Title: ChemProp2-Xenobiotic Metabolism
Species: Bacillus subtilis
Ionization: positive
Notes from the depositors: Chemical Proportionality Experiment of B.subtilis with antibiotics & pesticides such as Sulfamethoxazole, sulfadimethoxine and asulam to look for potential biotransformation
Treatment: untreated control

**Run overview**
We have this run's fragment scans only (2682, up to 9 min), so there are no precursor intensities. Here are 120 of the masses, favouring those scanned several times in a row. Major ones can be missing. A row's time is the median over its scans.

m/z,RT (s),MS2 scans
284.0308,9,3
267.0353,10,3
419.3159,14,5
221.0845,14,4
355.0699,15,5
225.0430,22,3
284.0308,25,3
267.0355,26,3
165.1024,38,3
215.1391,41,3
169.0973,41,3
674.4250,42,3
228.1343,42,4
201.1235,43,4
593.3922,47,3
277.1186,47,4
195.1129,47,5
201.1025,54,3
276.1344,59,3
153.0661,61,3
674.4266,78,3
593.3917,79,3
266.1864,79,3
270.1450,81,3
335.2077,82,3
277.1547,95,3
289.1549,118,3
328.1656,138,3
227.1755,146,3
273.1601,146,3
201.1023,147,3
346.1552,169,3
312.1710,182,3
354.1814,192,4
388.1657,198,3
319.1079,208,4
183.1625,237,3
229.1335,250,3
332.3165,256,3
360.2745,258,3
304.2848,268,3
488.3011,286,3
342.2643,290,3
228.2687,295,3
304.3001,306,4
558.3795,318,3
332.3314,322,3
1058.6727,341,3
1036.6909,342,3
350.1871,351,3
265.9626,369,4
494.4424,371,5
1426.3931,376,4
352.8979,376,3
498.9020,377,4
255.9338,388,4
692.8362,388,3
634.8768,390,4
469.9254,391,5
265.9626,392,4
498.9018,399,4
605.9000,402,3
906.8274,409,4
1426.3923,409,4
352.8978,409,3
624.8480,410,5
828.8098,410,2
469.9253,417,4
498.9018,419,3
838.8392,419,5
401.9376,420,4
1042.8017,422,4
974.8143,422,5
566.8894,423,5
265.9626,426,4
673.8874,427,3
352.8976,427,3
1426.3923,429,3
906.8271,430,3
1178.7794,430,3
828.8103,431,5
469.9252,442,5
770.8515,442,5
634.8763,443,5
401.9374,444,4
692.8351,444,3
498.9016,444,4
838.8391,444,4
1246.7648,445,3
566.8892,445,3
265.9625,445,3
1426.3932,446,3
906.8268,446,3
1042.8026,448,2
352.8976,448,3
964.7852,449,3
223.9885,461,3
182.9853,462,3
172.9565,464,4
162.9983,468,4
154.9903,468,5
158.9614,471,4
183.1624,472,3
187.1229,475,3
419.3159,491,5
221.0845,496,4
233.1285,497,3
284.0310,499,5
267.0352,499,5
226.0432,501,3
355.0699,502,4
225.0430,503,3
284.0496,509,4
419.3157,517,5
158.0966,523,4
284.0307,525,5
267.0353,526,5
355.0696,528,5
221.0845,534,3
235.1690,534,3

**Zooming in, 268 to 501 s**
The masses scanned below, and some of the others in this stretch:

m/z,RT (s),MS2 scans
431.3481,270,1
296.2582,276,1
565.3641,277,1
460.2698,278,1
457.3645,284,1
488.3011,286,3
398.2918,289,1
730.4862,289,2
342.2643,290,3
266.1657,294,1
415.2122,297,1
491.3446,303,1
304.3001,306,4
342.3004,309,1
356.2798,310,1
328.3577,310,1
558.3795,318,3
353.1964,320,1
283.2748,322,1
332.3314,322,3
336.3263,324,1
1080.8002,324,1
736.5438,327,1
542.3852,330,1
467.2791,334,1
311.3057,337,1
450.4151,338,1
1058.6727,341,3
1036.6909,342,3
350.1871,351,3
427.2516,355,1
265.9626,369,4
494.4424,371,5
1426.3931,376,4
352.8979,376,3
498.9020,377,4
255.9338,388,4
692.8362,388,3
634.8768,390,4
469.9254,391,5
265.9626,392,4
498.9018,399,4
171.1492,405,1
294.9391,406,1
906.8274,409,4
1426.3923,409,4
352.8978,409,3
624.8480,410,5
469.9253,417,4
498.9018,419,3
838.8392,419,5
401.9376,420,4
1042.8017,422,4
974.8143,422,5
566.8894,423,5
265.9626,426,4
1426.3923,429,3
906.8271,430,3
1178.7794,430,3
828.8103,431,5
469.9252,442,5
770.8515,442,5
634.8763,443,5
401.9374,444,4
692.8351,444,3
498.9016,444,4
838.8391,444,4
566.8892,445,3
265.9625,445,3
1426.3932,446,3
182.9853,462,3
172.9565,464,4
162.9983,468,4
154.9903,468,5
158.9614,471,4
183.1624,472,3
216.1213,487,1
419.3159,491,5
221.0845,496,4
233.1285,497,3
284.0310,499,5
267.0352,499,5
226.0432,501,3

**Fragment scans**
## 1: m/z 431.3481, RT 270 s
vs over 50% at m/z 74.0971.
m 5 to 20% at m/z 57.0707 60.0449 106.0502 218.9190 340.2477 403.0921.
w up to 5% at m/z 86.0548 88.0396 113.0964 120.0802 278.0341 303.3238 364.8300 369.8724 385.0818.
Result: Small ions: 106.0502 C3H8NO3+, 60.0449 C2H6NO+.

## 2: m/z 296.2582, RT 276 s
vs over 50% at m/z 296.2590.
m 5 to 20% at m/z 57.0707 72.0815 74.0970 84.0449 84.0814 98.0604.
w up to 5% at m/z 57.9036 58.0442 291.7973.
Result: Tentative composition C18H34NO2+.

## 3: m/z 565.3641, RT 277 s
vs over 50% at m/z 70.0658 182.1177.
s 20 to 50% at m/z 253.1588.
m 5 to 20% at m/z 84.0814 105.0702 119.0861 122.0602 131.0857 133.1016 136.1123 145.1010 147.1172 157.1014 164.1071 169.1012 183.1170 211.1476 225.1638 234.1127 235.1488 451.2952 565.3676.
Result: Small ions: 169.1012 C13H13+, 157.1014 C12H13+, 136.1123 C9H14N+, 119.0861 C9H11+, 84.0814 C5H10N+.

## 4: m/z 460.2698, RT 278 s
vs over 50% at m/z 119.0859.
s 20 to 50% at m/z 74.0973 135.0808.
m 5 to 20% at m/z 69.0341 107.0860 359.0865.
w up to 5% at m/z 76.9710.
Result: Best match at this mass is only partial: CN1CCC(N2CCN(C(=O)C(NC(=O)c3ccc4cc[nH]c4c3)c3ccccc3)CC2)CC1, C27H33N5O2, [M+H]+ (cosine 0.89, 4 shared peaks). Formula candidates: C26H38NO6+ 0.54. Small ions: 135.0808 C9H11O+, 119.0859 C9H11+, 107.0860 C8H11+.

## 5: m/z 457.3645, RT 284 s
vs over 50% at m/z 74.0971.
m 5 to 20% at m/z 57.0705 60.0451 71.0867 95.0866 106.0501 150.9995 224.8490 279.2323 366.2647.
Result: Small ions: 106.0501 C3H8NO3+, 57.0705 C4H9+.

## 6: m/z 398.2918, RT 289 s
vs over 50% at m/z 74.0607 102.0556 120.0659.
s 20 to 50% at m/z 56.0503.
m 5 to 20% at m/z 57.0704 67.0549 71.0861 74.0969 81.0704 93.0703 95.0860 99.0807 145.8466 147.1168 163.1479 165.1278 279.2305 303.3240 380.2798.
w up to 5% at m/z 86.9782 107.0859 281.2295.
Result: Likely formula C22H39NO5 ([M+H]+, ion C22H40NO5+).

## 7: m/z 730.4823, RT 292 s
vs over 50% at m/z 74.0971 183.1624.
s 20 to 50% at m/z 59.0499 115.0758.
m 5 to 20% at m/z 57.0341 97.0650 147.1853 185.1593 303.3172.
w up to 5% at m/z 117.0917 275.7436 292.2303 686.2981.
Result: Small ions: 115.0758 C6H11O2+, 97.0650 C6H9O+, 57.0341 C3H5O+.

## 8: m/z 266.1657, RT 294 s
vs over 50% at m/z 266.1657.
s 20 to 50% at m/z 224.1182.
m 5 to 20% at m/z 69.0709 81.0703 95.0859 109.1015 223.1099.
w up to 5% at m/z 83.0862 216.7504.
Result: Likely formula C17H19N3 ([M+H]+, ion C17H20N3+). A better scan would help confirm this.

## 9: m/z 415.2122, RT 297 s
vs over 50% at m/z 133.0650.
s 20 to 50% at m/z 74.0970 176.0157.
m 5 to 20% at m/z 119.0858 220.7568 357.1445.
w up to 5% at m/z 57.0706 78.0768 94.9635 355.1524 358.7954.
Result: Likely formula C24H30O6 ([M+H]+, ion C24H31O6+). A better scan would help confirm this.
Ranked candidates for C24H30O6 [M+H]+:
Dimethyldibenzylidene sorbitol, Cc1ccc(C2OC3COC(c4ccc(C)c(C)c4)OC3C(C(O)CO)O2)cc1C (0.16)
Cc1ccc(C2OCC(C3OC(c4ccc(C)c(C)c4)OC3C(O)CO)O2)cc1C (0.05)
CCc1ccc(C2OC3COC(c4ccc(CC)cc4)OC3C(C(O)CO)O2)cc1 (0.04)
Cc1cc(C)cc(C2OC3COC(c4cc(C)cc(C)c4)OC3C(C(O)CO)O2)c1 (0.03)
Cc1ccc(C2OC3COC(c4ccc(C)cc4C)OC3C(C(O)CO)O2)c(C)c1 (0.03)
something else (0.69)

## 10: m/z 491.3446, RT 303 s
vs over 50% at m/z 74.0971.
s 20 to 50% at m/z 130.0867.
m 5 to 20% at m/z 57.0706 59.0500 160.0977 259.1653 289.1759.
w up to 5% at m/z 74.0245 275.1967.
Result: Small ions: 160.0977 C7H14NO3+, 130.0867 C6H12NO2+.

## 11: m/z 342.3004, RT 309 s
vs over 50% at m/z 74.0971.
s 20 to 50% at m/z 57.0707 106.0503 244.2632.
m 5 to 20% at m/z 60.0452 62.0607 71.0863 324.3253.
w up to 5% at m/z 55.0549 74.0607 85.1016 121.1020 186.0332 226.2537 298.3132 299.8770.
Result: Likely formula C20H39NO3 ([M+H]+, ion C20H40NO3+).

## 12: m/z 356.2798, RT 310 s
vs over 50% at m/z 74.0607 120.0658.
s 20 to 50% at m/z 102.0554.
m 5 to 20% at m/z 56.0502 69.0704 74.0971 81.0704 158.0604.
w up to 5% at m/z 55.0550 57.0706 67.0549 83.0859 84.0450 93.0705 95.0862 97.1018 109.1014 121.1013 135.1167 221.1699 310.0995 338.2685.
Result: A weak lead: FA 16:1 amide of threonine, C20H37NO4, [M+H]+.

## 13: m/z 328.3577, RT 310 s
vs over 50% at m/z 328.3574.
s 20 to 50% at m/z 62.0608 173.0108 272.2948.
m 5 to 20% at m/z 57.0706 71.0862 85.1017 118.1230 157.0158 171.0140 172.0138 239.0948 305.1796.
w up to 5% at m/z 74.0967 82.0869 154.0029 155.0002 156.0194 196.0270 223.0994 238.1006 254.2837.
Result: Likely formula C21H45NO ([M+H]+, ion C21H46NO+). A better scan would help confirm this.

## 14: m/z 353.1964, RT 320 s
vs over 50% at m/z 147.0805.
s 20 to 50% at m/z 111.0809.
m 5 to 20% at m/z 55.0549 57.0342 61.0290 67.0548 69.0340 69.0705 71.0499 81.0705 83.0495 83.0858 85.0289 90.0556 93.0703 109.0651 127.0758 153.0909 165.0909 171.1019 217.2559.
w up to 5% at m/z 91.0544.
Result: Likely formula C19H28O6 ([M+H]+, ion C19H29O6+).

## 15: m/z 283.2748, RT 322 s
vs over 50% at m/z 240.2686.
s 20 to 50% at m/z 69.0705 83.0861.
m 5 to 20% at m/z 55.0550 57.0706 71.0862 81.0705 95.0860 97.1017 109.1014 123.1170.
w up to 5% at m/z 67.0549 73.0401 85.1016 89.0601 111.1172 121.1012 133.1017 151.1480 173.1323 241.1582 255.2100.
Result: Likely formula C17H34N2O ([M+H]+, ion C17H35N2O+).
Ranked candidates for C17H34N2O [M+H]+:
[(Z)-hexadec-7-enyl]urea, CCCCCCCCC=CCCCCCCNC(N)=O (0.44)
something else (0.56)

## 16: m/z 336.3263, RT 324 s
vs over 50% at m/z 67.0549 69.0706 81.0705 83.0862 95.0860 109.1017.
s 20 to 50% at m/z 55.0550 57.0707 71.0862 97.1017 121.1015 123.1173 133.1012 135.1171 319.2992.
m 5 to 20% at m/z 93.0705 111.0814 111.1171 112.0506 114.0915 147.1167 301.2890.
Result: A weak lead: FA 22:2 amide, C22H41NO, [M+H]+.

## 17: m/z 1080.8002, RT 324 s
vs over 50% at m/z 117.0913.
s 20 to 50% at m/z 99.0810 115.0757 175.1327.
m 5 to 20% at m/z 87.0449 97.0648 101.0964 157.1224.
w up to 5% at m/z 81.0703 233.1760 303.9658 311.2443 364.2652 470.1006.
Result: [M+NH4]+ of C54H110O19; best candidate, uncertain: CC(O)COC(C)COC(C)COC(C)COC(C)COC(C)COC(C)COC(C)COC(C)COC(C)COC(C)COC(C)COC(C)COC(C)COC(C)COC(C)COC(C)COC(C)CO.
Ranked candidates for C54H110O19 [M+NH4]+:
CC(O)COC(C)COC(C)COC(C)COC(C)COC(C)COC(C)COC(C)COC(C)COC(C)COC(C)COC(C)COC(C)COC(C)COC(C)COC(C)COC(C)COC(C)CO (0.64)
something else (0.36)

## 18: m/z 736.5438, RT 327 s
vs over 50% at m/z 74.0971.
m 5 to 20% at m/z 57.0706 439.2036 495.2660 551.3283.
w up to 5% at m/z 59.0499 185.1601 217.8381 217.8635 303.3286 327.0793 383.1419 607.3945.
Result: Formula candidates: C46H75NO4P+ 0.23. Small ions: 74.0971 C4H12N+.

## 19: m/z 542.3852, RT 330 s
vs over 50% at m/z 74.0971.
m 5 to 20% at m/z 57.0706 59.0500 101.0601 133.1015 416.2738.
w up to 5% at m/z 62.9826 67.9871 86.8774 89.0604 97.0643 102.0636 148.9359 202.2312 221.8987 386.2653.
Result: Small ions: 133.1015 C10H13+, 101.0601 C5H9O2+.

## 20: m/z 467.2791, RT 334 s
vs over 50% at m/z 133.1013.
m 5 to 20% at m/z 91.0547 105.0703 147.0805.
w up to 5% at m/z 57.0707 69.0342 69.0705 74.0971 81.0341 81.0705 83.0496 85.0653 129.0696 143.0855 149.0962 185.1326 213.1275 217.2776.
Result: Tentative composition C29H39O5+.
Ranked candidates for C29H40O6 [M+H-H2O]+:
CCCc1ccc(C2OC(C(O)CO)C3OC(c4ccc(CCC)cc4)OC(CCC)C3O2)cc1 (0.23)
something else (0.77)

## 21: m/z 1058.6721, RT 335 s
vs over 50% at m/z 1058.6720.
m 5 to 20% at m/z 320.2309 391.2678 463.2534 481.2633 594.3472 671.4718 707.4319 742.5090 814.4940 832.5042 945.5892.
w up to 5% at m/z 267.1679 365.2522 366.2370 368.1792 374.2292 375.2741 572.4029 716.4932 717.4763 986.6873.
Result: Likely formula C53H93N7O13 ([M+Na]+, ion C53H93N7NaO13+). Class: Peptidomimetics.

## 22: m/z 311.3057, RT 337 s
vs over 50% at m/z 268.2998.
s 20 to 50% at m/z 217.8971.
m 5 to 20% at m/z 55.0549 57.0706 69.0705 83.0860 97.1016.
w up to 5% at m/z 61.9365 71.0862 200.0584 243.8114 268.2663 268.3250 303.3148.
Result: [M+H]+ of C19H38N2O; a weak lead is [(Z)-octadec-9-enyl]urea, CCCCCCCCC=CCCCCCCCCNC(N)=O or something close to it.

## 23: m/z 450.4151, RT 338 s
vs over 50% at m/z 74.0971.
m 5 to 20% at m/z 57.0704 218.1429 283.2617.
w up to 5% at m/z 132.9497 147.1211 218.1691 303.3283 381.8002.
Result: Small ions: 74.0971 C4H12N+, 57.0704 C4H9+.

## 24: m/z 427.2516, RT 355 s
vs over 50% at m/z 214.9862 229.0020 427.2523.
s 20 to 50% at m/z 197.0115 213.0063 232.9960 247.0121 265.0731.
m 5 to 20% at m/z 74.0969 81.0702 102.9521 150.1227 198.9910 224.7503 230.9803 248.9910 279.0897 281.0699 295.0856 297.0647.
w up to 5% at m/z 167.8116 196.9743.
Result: Small ions: 81.0702 C6H9+, 74.0969 C4H12N+.

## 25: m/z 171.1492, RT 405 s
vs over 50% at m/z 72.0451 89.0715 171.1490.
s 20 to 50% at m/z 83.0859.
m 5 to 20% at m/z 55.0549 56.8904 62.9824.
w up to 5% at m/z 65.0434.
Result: Likely formula C9H18N2O ([M+H]+, ion C9H19N2O+).
Ranked candidates for C9H18N2O [M+H]+:
3-Cyclohexyl-1,1-dimethylurea, CN(C)C(=O)NC1CCCCC1 (0.14)
something else (0.86)

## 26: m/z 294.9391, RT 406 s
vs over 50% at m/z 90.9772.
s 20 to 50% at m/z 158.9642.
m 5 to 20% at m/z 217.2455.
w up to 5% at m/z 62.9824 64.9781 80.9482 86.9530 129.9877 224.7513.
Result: Likely salt cluster ion.

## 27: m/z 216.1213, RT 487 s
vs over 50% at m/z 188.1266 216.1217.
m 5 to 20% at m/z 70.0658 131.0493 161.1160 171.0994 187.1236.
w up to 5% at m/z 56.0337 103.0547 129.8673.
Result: Composition C13H15N2O+; not identified further. What was isolated is the M+1 isotope of that ion.

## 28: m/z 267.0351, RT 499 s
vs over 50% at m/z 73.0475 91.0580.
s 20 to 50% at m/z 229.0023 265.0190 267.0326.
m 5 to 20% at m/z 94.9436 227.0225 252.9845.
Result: Likely metal adduct ion. A better scan would help confirm this.

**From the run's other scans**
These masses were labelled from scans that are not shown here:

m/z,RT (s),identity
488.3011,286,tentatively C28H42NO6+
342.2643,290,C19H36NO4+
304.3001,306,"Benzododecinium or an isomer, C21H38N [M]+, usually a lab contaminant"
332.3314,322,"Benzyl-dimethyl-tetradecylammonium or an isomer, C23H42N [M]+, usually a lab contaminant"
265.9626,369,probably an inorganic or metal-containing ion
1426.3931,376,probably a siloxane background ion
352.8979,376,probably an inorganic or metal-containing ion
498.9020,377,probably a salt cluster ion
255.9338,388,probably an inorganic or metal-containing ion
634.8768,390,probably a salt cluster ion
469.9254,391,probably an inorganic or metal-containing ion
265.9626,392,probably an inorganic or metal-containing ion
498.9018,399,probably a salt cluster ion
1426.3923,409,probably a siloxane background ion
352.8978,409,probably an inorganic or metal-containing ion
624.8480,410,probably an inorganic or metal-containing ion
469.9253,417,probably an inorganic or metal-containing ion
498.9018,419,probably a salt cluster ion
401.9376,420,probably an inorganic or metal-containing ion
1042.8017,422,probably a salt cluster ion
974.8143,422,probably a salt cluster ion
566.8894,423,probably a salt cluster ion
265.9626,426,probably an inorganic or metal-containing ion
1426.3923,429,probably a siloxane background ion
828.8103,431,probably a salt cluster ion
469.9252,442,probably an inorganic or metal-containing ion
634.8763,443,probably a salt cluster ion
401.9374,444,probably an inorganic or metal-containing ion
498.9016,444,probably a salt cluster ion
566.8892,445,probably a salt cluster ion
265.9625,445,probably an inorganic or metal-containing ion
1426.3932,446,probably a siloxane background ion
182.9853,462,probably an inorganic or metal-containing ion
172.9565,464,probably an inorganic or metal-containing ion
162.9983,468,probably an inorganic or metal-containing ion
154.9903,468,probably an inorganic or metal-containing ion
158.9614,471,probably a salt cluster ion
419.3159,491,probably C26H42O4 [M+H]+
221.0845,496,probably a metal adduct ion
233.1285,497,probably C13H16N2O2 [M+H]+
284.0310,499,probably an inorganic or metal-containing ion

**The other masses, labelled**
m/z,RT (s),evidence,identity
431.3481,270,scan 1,unlabelled
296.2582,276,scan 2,tentatively C18H34NO2+
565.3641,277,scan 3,unlabelled
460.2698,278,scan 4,unlabelled
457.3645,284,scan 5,unlabelled
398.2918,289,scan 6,probably C22H39NO5 [M+H]+
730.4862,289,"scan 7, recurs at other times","unlabelled (perhaps background, or a peak's tail)"
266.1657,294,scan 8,probably C17H19N3 [M+H]+
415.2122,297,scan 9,probably C24H30O6 [M+H]+
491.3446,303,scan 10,unlabelled
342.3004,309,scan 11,probably C20H39NO3 [M+H]+
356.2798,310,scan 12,"tentatively FA 16:1 amide of threonine, C20H37NO4 [M+H]+"
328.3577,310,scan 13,probably C21H45NO [M+H]+
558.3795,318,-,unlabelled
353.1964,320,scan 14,probably C19H28O6 [M+H]+
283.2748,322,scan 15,probably C17H34N2O [M+H]+
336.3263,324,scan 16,"tentatively FA 22:2 amide, C22H41NO [M+H]+, usually a lab contaminant"
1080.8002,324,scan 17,"tentatively CC(O)COC(C)COC(C)COC(C)COC(C)COC(C)COC(C)COC(C)COC(C)COC(C)COC(C)COC(C)COC(C)COC(C)COC(C)COC(C)COC(C)COC(C)CO, C54H110O19 [M+NH4]+, usually a lab contaminant"
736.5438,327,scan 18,unlabelled
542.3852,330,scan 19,unlabelled
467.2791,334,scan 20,tentatively C29H39O5+
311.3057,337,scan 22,"tentatively [(Z)-octadec-9-enyl]urea or an isomer, C19H38N2O [M+H]+, usually a lab contaminant"
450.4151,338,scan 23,unlabelled
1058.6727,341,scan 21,probably C53H93N7O13 [M+Na]+
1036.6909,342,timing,probably [M+H]+ of the molecule that gives 1058.6727 (C53H93N7O13)
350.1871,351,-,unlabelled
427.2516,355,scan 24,unlabelled
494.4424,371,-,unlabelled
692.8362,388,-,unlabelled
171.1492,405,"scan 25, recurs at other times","probably C9H18N2O [M+H]+ (perhaps background, or a peak's tail)"
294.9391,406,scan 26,probably a salt cluster ion
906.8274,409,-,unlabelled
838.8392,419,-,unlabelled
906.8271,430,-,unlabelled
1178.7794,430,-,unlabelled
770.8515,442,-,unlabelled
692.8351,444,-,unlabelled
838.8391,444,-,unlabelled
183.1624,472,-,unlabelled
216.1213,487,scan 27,perhaps an isotope peak of C13H15N2O+
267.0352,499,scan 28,probably a metal adduct ion
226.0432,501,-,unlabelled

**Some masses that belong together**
- At 341 s, 2 masses probably come from one molecule, C53H93N7O13: 1058.6727 [M+Na]+ and 1036.6909 [M+H]+.